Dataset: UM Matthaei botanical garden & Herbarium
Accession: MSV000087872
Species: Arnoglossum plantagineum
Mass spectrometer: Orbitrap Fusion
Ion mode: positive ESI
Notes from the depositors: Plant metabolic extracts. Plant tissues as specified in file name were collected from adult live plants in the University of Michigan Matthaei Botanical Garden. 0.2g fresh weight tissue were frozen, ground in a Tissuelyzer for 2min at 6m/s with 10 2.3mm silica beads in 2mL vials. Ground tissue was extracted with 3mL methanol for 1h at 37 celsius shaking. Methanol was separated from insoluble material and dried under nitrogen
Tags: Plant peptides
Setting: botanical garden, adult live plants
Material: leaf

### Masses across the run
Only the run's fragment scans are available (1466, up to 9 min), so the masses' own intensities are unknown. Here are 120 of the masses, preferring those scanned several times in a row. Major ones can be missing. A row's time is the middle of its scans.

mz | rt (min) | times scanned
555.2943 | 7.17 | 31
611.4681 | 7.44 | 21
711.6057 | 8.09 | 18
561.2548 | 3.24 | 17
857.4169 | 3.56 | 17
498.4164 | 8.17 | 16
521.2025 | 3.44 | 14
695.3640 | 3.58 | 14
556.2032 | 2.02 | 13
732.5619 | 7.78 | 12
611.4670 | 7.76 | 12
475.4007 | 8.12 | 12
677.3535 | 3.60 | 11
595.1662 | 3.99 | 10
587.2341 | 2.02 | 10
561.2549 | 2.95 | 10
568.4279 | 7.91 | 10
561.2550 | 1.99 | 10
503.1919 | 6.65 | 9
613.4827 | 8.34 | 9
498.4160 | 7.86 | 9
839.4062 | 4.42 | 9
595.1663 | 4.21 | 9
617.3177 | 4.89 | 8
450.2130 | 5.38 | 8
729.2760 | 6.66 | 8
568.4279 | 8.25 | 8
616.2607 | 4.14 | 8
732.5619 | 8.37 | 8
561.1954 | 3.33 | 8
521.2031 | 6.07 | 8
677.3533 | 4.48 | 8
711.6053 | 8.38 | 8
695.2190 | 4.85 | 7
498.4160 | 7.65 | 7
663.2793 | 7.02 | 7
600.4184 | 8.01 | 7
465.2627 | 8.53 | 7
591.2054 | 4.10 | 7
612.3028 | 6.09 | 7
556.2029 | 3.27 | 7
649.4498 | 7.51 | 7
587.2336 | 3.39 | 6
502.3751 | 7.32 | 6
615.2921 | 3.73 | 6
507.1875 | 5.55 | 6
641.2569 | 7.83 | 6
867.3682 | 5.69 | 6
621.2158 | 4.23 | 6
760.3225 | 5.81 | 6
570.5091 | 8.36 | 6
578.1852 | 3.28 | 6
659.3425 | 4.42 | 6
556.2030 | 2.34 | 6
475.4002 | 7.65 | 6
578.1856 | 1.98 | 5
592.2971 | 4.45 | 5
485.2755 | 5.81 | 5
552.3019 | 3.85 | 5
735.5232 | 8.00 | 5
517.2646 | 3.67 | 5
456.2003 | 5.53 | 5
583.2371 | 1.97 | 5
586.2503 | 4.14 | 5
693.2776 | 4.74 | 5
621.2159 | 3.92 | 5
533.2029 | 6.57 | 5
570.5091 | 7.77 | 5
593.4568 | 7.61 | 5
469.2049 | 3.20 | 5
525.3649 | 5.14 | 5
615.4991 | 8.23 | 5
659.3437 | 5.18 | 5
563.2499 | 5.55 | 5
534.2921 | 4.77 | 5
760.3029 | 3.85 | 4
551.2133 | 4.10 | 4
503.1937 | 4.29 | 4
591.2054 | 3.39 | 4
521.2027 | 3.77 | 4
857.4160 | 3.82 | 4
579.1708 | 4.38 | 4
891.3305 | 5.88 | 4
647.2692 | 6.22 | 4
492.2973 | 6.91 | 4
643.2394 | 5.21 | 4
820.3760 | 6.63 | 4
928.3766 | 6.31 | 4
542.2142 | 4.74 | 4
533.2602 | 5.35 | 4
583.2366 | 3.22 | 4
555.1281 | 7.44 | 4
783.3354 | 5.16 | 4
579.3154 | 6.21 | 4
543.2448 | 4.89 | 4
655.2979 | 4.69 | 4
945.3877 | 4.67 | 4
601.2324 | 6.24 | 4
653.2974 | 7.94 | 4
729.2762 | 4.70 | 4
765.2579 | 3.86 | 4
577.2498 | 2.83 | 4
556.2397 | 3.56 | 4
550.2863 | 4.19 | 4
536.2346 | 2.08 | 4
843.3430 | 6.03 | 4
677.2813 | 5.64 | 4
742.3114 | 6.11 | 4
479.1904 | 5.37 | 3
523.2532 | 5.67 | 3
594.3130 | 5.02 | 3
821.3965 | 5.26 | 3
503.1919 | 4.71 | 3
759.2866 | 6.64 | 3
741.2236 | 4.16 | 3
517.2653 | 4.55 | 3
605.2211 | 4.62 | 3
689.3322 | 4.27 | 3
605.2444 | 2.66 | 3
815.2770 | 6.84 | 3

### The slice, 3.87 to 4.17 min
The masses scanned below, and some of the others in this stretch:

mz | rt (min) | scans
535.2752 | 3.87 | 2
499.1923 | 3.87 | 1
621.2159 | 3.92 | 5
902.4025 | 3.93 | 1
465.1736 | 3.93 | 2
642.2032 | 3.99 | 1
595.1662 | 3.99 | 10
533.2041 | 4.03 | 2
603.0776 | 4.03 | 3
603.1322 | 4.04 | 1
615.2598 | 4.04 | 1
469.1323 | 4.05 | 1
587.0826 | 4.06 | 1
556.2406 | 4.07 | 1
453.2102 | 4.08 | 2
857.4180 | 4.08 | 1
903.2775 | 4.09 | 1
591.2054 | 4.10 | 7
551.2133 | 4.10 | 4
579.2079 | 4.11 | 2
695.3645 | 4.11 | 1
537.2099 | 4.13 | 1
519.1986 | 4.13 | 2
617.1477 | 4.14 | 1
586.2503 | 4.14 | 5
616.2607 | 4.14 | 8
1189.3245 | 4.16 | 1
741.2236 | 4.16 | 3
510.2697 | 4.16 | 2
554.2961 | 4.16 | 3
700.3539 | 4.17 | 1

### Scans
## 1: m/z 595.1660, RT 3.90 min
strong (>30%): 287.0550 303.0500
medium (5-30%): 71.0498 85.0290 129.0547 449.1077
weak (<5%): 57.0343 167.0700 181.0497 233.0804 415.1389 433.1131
Quercetin-3,7-O-alpha-L-dirhamnopyranoside, C27H30O15, [M+H]+, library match (level 2). SMILES CC1OC(Oc2cc(O)c3c(=O)c(OC4OC(C)C(O)C(O)C4O)c(-c4ccc(O)c(O)c4)oc3c2)C(O)C(O)C1O Stereochemistry is not determined.
Peaks: 71.0498 C4H7O+; 85.0290 C4H5O2+; 129.0547 C6H9O3+; 287.0550 C15H11O6+; 303.0500 C15H11O7+; 433.1131 C21H21O10+; 449.1077 C21H21O11+

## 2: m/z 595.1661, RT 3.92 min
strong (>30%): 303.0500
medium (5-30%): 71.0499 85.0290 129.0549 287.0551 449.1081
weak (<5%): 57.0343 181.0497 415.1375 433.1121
Putatively Quercetin-3,7-O-alpha-L-dirhamnopyranoside (C27H30O15, [M+H]+): C1(O)C(O)C(C)OC(Oc2c(-c3ccc(O)c(O)c3)oc3cc(OC4OC(C)C(O)C(O)C4O)cc(O)c3c2=O)C1O Isomers are not excluded.
Peaks: 71.0499 C4H7O+; 85.0290 C4H5O2+; 129.0549 C6H9O3+; 287.0551 C15H11O6+; 303.0500 C15H11O7+; 433.1121 C21H21O10+; 449.1081 C21H21O11+

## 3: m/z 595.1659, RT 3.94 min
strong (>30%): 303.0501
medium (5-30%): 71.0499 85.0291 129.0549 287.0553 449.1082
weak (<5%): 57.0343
Level 2: Quercetin-3,7-O-alpha-L-dirhamnopyranoside | C27H30O15 | [M+H]+ | CC1OC(Oc2cc(O)c3c(=O)c(OC4OC(C)C(O)C(O)C4O)c(-c4ccc(O)c(O)c4)oc3c2)C(O)C(O)C1O Isomers are not excluded.
Peaks: 71.0499 C4H7O+; 85.0291 C4H5O2+; 129.0549 C6H9O3+; 287.0553 C15H11O6+; 303.0501 C15H11O7+; 449.1082 C21H21O11+

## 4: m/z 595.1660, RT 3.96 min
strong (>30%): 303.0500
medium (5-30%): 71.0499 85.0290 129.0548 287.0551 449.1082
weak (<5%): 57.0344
Neutral formula C27H30O15 ([M+H]+); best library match Quercetin-3,7-O-alpha-L-dirhamnopyranoside, SMILES CC1OC(Oc2cc(O)c3c(=O)c(OC4OC(C)C(O)C(O)C4O)c(-c4ccc(O)c(O)c4)oc3c2)C(O)C(O)C1O. No standard was run, so an isomer is possible.
Peaks: 71.0499 C4H7O+; 85.0290 C4H5O2+; 129.0548 C6H9O3+; 287.0551 C15H11O6+; 303.0500 C15H11O7+; 449.1082 C21H21O11+

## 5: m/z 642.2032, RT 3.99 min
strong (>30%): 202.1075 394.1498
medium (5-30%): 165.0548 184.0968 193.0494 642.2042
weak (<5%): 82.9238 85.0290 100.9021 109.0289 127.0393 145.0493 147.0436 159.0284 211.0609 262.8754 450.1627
Best ion formula, uncertain: C28H36NO16+.
Peaks: 165.0548 C9H9O3+; 184.0968 C9H14NO3+; 193.0494 C10H9O4+; 202.1075 C9H16NO4+; 394.1498 C19H24NO8+; 642.2042 precursor

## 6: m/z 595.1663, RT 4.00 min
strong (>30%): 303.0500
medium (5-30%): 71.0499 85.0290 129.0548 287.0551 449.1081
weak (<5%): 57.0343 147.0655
Neutral formula C27H30O15 ([M+H]+); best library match Quercetin-3,7-O-alpha-L-dirhamnopyranoside, SMILES CC1OC(Oc2cc(O)c3c(=O)c(OC4OC(C)C(O)C(O)C4O)c(-c4ccc(O)c(O)c4)oc3c2)C(O)C(O)C1O. Isomers are not excluded.
Peaks: 57.0343 C3H5O+; 71.0499 C4H7O+; 85.0290 C4H5O2+; 129.0548 C6H9O3+; 147.0655 C6H11O4+; 287.0551 C15H11O6+; 303.0500 C15H11O7+; 449.1081 C21H21O11+

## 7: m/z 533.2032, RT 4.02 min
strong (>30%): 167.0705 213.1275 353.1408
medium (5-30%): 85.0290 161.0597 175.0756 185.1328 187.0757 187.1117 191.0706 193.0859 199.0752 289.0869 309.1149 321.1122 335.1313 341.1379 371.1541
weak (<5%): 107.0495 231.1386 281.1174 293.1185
Ion formula C27H33O11+; adduct and structure open. A better scan would help confirm this.
Peaks: 85.0290 C4H5O2+; 107.0495 C7H7O+; 161.0597 C10H9O2+; 167.0705 C9H11O3+; 175.0756 C11H11O2+; 185.1328 C14H17+; 187.0757 C12H11O2+; 187.1117 C13H15O+; 191.0706 C11H11O3+; 193.0859 C11H13O3+; 199.0752 C13H11O2+; 213.1275 C15H17O+; 231.1386 C15H19O2+; 281.1174 C18H17O3+; 289.0869 C19H13O3+; 321.1122 C20H17O4+; 341.1379 C20H21O5+

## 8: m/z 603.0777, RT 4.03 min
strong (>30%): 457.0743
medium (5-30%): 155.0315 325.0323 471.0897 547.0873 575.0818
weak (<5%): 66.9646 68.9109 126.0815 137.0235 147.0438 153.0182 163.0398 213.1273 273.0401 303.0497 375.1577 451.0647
Best ion formula, uncertain: C30H19O14+. A better scan would help confirm this.

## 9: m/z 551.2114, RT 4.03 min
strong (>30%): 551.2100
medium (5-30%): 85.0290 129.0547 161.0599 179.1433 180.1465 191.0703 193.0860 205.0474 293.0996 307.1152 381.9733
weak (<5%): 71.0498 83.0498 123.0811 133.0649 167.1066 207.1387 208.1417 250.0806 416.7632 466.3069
[M+H]+ of C27H34O12; a weak lead is Isoeucommin A, COc1cc(C2OCC3C(c4cc(OC)c(O)c(OC)c4)OCC23)ccc1OC1OC(CO)C(O)C(O)C1O or something close to it. A better scan would help confirm this.
Ranked candidates for C27H34O12 [M+H]+: Isoeucommin A, COc1cc(C2OCC3C(c4cc(OC)c(O)c(OC)c4)OCC23)ccc1OC1OC(CO)C(O)C(O)C1O (18%); Eucommin A, COc1cc(C2OCC3C(c4cc(OC)c(OC5OC(CO)C(O)C(O)C5O)c(OC)c4)OCC23)ccc1O (4%); none of these (78%)
Peaks: 71.0498 C4H7O+; 83.0498 C5H7O+; 85.0290 C4H5O2+; 123.0811 C8H11O+; 129.0547 C6H9O3+; 133.0649 C9H9O+; 161.0599 C10H9O2+; 167.1066 C10H15O2+; 179.1433 C12H19O+; 191.0703 C11H11O3+; 193.0860 C11H13O3+; 207.1387 C13H19O2+; 551.2100 precursor

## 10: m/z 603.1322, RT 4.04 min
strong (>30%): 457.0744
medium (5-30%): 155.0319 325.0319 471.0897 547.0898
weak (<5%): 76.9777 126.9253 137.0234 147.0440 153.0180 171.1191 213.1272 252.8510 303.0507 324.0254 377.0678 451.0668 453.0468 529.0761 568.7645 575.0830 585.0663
Ion C26H28NaO15+, likely [M+Na]+ of C26H28O15; structure open. Class: Flavonoids.
Peaks: 155.0319 C5H8NaO4+; 325.0319 C15H10NaO7+; 457.0744 C20H18NaO11+; 471.0897 C21H20NaO11+

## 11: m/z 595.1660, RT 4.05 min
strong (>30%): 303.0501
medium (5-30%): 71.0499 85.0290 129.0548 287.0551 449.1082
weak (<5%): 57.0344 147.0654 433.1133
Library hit: Quercetin-3,7-O-alpha-L-dirhamnopyranoside; C27H30O15; [M+H]+; CC1OC(Oc2cc(O)c3c(=O)c(OC4OC(C)C(O)C(O)C4O)c(-c4ccc(O)c(O)c4)oc3c2)C(O)C(O)C1O. Isomers are not excluded.
Peaks: 57.0344 C3H5O+; 71.0499 C4H7O+; 85.0290 C4H5O2+; 129.0548 C6H9O3+; 147.0654 C6H11O4+; 287.0551 C15H11O6+; 303.0501 C15H11O7+; 433.1133 C21H21O10+; 449.1082 C21H21O11+

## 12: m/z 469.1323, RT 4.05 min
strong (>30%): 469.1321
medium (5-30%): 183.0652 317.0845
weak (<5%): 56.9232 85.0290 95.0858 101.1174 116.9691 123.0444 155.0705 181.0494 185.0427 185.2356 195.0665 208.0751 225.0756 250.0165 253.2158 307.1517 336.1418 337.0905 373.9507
Ion C19H26NaO12+, likely [M+Na]+ of C19H26O12; structure open.
Peaks: 85.0290 C4H5O2+; 95.0858 C7H11+; 123.0444 C7H7O2+; 155.0705 C8H11O3+; 181.0494 C9H9O4+; 183.0652 C9H11O4+; 185.0427 C6H10NaO5+; 225.0756 C11H13O5+; 307.1517 C15H24NaO5+; 317.0845 C11H18NaO9+; 337.0905 C14H18NaO8+; 469.1321 precursor

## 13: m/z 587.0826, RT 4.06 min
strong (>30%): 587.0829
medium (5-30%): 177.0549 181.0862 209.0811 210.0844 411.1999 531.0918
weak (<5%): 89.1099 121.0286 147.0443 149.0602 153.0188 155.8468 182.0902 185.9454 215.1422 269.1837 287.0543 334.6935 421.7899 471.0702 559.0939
Best ion formula, uncertain: C30H19O13+. A better scan would help confirm this.

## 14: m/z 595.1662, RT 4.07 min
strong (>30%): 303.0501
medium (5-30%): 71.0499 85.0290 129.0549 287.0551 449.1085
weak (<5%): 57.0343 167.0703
[M+H]+, C27H30O15, C1(O)C(O)C(C)OC(Oc2c(-c3ccc(O)c(O)c3)oc3cc(OC4OC(C)C(O)C(O)C4O)cc(O)c3c2=O)C1O, Quercetin-3,7-O-alpha-L-dirhamnopyranoside [level 2] Regioisomers cannot be ruled out by MS2.
Peaks: 71.0499 C4H7O+; 85.0290 C4H5O2+; 129.0549 C6H9O3+; 287.0551 C15H11O6+; 303.0501 C15H11O7+; 449.1085 C21H21O11+

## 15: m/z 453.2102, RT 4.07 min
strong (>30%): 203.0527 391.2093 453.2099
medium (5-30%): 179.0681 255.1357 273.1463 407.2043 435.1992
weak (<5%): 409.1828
Ion formula C21H34NaO9+; adduct and structure open. Possibly formed in the source.
Peaks: 179.0681 C8H12NaO3+; 203.0527 C6H12NaO6+; 255.1357 C15H20NaO2+; 273.1463 C15H22NaO3+; 391.2093 C20H32NaO6+; 407.2043 C20H32NaO7+; 409.1828 C19H30NaO8+; 435.1992 C21H32NaO8+; 453.2099 precursor

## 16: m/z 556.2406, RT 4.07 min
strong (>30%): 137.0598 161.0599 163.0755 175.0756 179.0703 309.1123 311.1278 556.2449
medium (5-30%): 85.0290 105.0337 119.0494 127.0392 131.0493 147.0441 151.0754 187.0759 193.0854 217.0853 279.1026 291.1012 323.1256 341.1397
[M+NH4]+ of C26H34O12; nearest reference c1cc(C=CCO)cc(OC)c1OC(CO)C(OC1OC(CO)C(O)C(O)C1O)c1ccc(OC)c(O)c1, or a close isomer.
Peaks: 119.0494 C8H7O+; 131.0493 C9H7O+; 137.0598 C8H9O2+; 147.0441 C9H7O2+; 151.0754 C9H11O2+; 161.0599 C10H9O2+; 163.0755 C10H11O2+; 175.0756 C11H11O2+; 179.0703 C10H11O3+; 187.0759 C12H11O2+; 193.0854 C11H13O3+; 217.0853 C13H13O3+; 279.1026 C18H15O3+; 291.1012 C19H15O3+; 556.2449 precursor

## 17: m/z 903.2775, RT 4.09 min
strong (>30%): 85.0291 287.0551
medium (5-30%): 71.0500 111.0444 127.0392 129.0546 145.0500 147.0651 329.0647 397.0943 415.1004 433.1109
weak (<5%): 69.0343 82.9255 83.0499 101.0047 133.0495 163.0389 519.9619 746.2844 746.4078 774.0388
Ion C39H51O24+, likely [M+H]+ of C39H50O24; structure open.
Ranked candidates for C39H50O24 [M+H]+: CC1OC(Oc2c(-c3ccc(O)cc3)oc3cc(OC4OC(C)C(O)C(O)C4OC4OC(CO)C(O)C(O)C4OC4OC(CO)C(O)C(O)C4O)cc(O)c3c2=O)C(O)C(O)C1O (13%); CC1OC(OCC2OC(OC3C(Oc4c(-c5ccc(O)cc5)oc5cc(OC6OC(C)C(O)C(O)C6O)cc(O)c5c4=O)OC(CO)C(O)C3O)C(O)C(O)C2O)C(O)C(O)C1O (8%); CC1OC(OC2C(O)C(C)OC(Oc3cc(O)c4c(=O)c(OC5OC(COC6OC(CO)C(O)C(O)C6O)C(O)C(O)C5O)c(-c5ccc(O)cc5)oc4c3)C2O)C(O)C(O)C1O (7%); CC1OC(Oc2cc(O)c3c(=O)c(OC4OC(C)C(OC5OC(CO)C(O)C(O)C5O)C(O)C4O)c(-c4ccc(O)cc4)oc3c2)C(O)C(O)C1OC1OC(CO)C(O)C(O)C1O (4%); none of these (68%)
Peaks: 69.0343 C4H5O+; 71.0500 C4H7O+; 83.0499 C5H7O+; 85.0291 C4H5O2+; 111.0444 C6H7O2+; 127.0392 C6H7O3+; 129.0546 C6H9O3+; 133.0495 C5H9O4+; 145.0500 C6H9O4+; 147.0651 C6H11O4+; 287.0551 C15H11O6+; 329.0647 C17H13O7+; 397.0943 C21H17O8+

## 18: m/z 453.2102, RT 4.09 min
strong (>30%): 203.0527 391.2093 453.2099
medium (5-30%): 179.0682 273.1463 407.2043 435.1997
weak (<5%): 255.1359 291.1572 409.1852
Ion formula C21H34NaO9+; adduct and structure open. Possibly formed in the source.
Peaks: 179.0682 C8H12NaO3+; 203.0527 C6H12NaO6+; 255.1359 C15H20NaO2+; 273.1463 C15H22NaO3+; 391.2093 C20H32NaO6+; 407.2043 C20H32NaO7+; 435.1997 C21H32NaO8+; 453.2099 precursor

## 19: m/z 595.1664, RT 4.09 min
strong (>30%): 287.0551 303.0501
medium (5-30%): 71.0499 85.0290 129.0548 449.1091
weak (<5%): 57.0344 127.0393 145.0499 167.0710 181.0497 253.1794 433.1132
Putatively Quercetin-3,7-O-alpha-L-dirhamnopyranoside (C27H30O15, [M+H]+): CC1OC(Oc2cc(O)c3c(=O)c(OC4OC(C)C(O)C(O)C4O)c(-c4ccc(O)c(O)c4)oc3c2)C(O)C(O)C1O No standard was run, so an isomer is possible.
Peaks: 57.0344 C3H5O+; 71.0499 C4H7O+; 85.0290 C4H5O2+; 129.0548 C6H9O3+; 287.0551 C15H11O6+; 303.0501 C15H11O7+; 433.1132 C21H21O10+; 449.1091 C21H21O11+

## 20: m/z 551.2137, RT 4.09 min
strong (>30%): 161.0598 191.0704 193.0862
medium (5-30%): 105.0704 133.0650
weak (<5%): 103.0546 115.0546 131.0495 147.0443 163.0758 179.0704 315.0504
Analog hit: a known compound | COc1ccc(C(OC2OC(CO)C(O)C(O)C2O)C(CO)Oc2ccc(C=CCO)cc2OC)cc1O | [M+H-H2O]+ | delta +30.0106 | +CH2O. 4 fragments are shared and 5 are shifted. Ion formula C27H35O12+. The link is tentative.
Peaks: 103.0546 C8H7+; 105.0704 C8H9+; 115.0546 C9H7+; 131.0495 C9H7O+; 133.0650 C9H9O+; 147.0443 C9H7O2+; 161.0598 C10H9O2+; 163.0758 C10H11O2+; 179.0704 C10H11O3+; 191.0704 C11H11O3+; 193.0862 C11H13O3+

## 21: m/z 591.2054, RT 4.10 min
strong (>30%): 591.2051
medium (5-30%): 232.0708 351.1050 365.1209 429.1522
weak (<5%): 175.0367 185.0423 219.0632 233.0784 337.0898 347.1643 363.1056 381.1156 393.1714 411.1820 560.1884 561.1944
[M+Na]+ of C27H36O13; a weak lead is Citrusin B, COc1cc(C(O)C(CO)Oc2c(OC)cc(C=CCO)cc2OC)ccc1OC1OC(CO)C(O)C(O)C1O or something close to it. Class: Lignan glycosides.
Peaks: 175.0367 C8H8NaO3+; 219.0632 C10H12NaO4+; 232.0708 C11H13NaO4+•; 337.0898 C14H18NaO8+; 351.1050 C15H20NaO8+; 363.1056 C16H20NaO8+; 365.1209 C16H22NaO8+; 381.1156 C16H22NaO9+; 393.1714 C24H25O5+; 429.1522 C21H26NaO8+; 561.1944 C26H34NaO12+; 591.2051 precursor

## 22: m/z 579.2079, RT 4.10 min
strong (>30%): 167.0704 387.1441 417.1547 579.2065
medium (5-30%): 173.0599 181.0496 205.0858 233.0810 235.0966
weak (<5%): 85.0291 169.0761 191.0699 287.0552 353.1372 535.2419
Ion formula C28H35O13+; adduct and structure open.
Peaks: 167.0704 C9H11O3+; 173.0599 C11H9O2+; 181.0496 C9H9O4+; 205.0858 C12H13O3+; 233.0810 C13H13O4+; 235.0966 C13H15O4+; 387.1441 C21H23O7+; 417.1547 C22H25O8+; 579.2065 precursor

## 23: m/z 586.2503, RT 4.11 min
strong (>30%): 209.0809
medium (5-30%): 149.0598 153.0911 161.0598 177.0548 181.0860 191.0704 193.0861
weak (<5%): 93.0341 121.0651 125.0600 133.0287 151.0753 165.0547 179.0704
Appears at about the same time as scan 21, and the two masses fit one molecule, C27H36O13, as [M+Na]+ there and [M+NH4]+ here. [M+NH4]+ of C27H36O13; a weak lead is Citrusin B, COc1cc(C(O)C(CO)Oc2c(OC)cc(C=CCO)cc2OC)ccc1OC1OC(CO)C(O)C(O)C1O or something close to it.
Ranked candidates for C27H36O13 [M+NH4]+: Citrusin B, COc1cc(C(O)C(CO)Oc2c(OC)cc(C=CCO)cc2OC)ccc1OC1OC(CO)C(O)C(O)C1O (30%); Guaiacylglycerol beta-sinapyl ether 7-O-glucoside, COc1cc(C(OC2OC(CO)C(O)C(O)C2O)C(CO)Oc2c(OC)cc(C=CCO)cc2OC)ccc1O (11%); COc1cc(C(O)C(CO)Oc2c(OC)cc(C=CCOC3OC(CO)C(O)C(O)C3O)cc2OC)ccc1O (3%); none of these (56%)
Peaks: 93.0341 C6H5O+; 149.0598 C9H9O2+; 153.0911 C9H13O2+; 161.0598 C10H9O2+; 177.0548 C10H9O3+; 181.0860 C10H13O3+; 191.0704 C11H11O3+; 193.0861 C11H13O3+; 209.0809 C11H13O4+

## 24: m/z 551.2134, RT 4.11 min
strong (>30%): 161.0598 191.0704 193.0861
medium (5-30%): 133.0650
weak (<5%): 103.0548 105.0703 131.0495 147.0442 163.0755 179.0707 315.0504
Level 3: related to the [M+H-H2O]+ ion of a known compound, COc1ccc(C(OC2OC(CO)C(O)C(O)C2O)C(CO)Oc2ccc(C=CCO)cc2OC)cc1O, with +CH2O (+30.0106 Da). 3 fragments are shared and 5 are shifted. That gives C27H35O12+. The formula is firmer than the structure.
Peaks: 103.0548 C8H7+; 105.0703 C8H9+; 131.0495 C9H7O+; 133.0650 C9H9O+; 147.0442 C9H7O2+; 161.0598 C10H9O2+; 163.0755 C10H11O2+; 179.0707 C10H11O3+; 191.0704 C11H11O3+; 193.0861 C11H13O3+

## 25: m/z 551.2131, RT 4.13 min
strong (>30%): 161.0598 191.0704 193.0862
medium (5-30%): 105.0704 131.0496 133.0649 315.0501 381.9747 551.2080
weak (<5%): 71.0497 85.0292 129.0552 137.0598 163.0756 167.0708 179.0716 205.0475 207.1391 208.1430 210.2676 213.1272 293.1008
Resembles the [M+H-H2O]+ spectrum of a known compound (COc1ccc(C(OC2OC(CO)C(O)C(O)C2O)C(CO)Oc2ccc(C=CCO)cc2OC)cc1O, m/z 521.2017); the precursor differs by +CH2O. (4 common, 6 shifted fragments) That gives C27H35O12+. The formula is firmer than the structure.
Peaks: 85.0292 C4H5O2+; 105.0704 C8H9+; 131.0496 C9H7O+; 133.0649 C9H9O+; 137.0598 C8H9O2+; 161.0598 C10H9O2+; 163.0756 C10H11O2+; 167.0708 C9H11O3+; 191.0704 C11H11O3+; 193.0862 C11H13O3+; 551.2080 precursor

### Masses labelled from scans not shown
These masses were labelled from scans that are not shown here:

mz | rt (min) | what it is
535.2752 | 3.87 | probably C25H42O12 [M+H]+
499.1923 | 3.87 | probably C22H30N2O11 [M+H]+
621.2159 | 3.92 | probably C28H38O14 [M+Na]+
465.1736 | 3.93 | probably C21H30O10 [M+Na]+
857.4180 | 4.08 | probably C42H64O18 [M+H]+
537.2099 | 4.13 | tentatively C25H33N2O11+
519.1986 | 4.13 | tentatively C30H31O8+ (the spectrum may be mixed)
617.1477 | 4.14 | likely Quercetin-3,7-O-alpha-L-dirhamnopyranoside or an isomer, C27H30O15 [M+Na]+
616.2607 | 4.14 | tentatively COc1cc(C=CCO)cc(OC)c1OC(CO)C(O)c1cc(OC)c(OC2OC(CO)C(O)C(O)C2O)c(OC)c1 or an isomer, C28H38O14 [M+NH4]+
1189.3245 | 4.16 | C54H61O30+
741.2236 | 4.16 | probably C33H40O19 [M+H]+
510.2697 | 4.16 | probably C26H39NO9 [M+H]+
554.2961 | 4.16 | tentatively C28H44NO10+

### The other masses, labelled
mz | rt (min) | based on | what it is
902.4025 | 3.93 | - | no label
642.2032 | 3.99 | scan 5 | tentatively C28H36NO16+
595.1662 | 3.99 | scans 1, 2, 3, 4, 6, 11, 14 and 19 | putatively Quercetin-3,7-O-alpha-L-dirhamnopyranoside or an isomer, C27H30O15 [M+H]+
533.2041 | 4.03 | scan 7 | probably C27H33O11+
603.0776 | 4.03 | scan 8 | tentatively C30H19O14+
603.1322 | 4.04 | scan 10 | probably C26H28O15 [M+Na]+
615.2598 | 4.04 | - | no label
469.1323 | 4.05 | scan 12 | probably C19H26O12 [M+Na]+
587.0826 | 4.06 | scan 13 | tentatively C30H19O13+
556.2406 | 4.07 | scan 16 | tentatively COc1ccc(C(OC2OC(CO)C(O)C(O)C2O)C(CO)Oc2ccc(C=CCO)cc2OC)cc1O or an isomer, C26H34O12 [M+NH4]+
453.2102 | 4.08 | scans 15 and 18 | C21H34NaO9+
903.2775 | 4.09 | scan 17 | probably C39H50O24 [M+H]+
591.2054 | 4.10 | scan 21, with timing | probably [M+Na]+ of the molecule that gives 586.2503 (tentatively Citrusin B or an isomer)
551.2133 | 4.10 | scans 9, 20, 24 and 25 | tentatively Isoeucommin A or an isomer, C27H34O12 [M+H]+
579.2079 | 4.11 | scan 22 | C28H35O13+
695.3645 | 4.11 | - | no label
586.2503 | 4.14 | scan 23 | tentatively Citrusin B or an isomer, C27H36O13 [M+NH4]+
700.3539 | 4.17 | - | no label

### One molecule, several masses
- At 4.14 min, 2 masses probably come from one molecule, tentatively Citrusin B or an isomer (C27H36O13): 586.2503 [M+NH4]+ and 591.2054 [M+Na]+.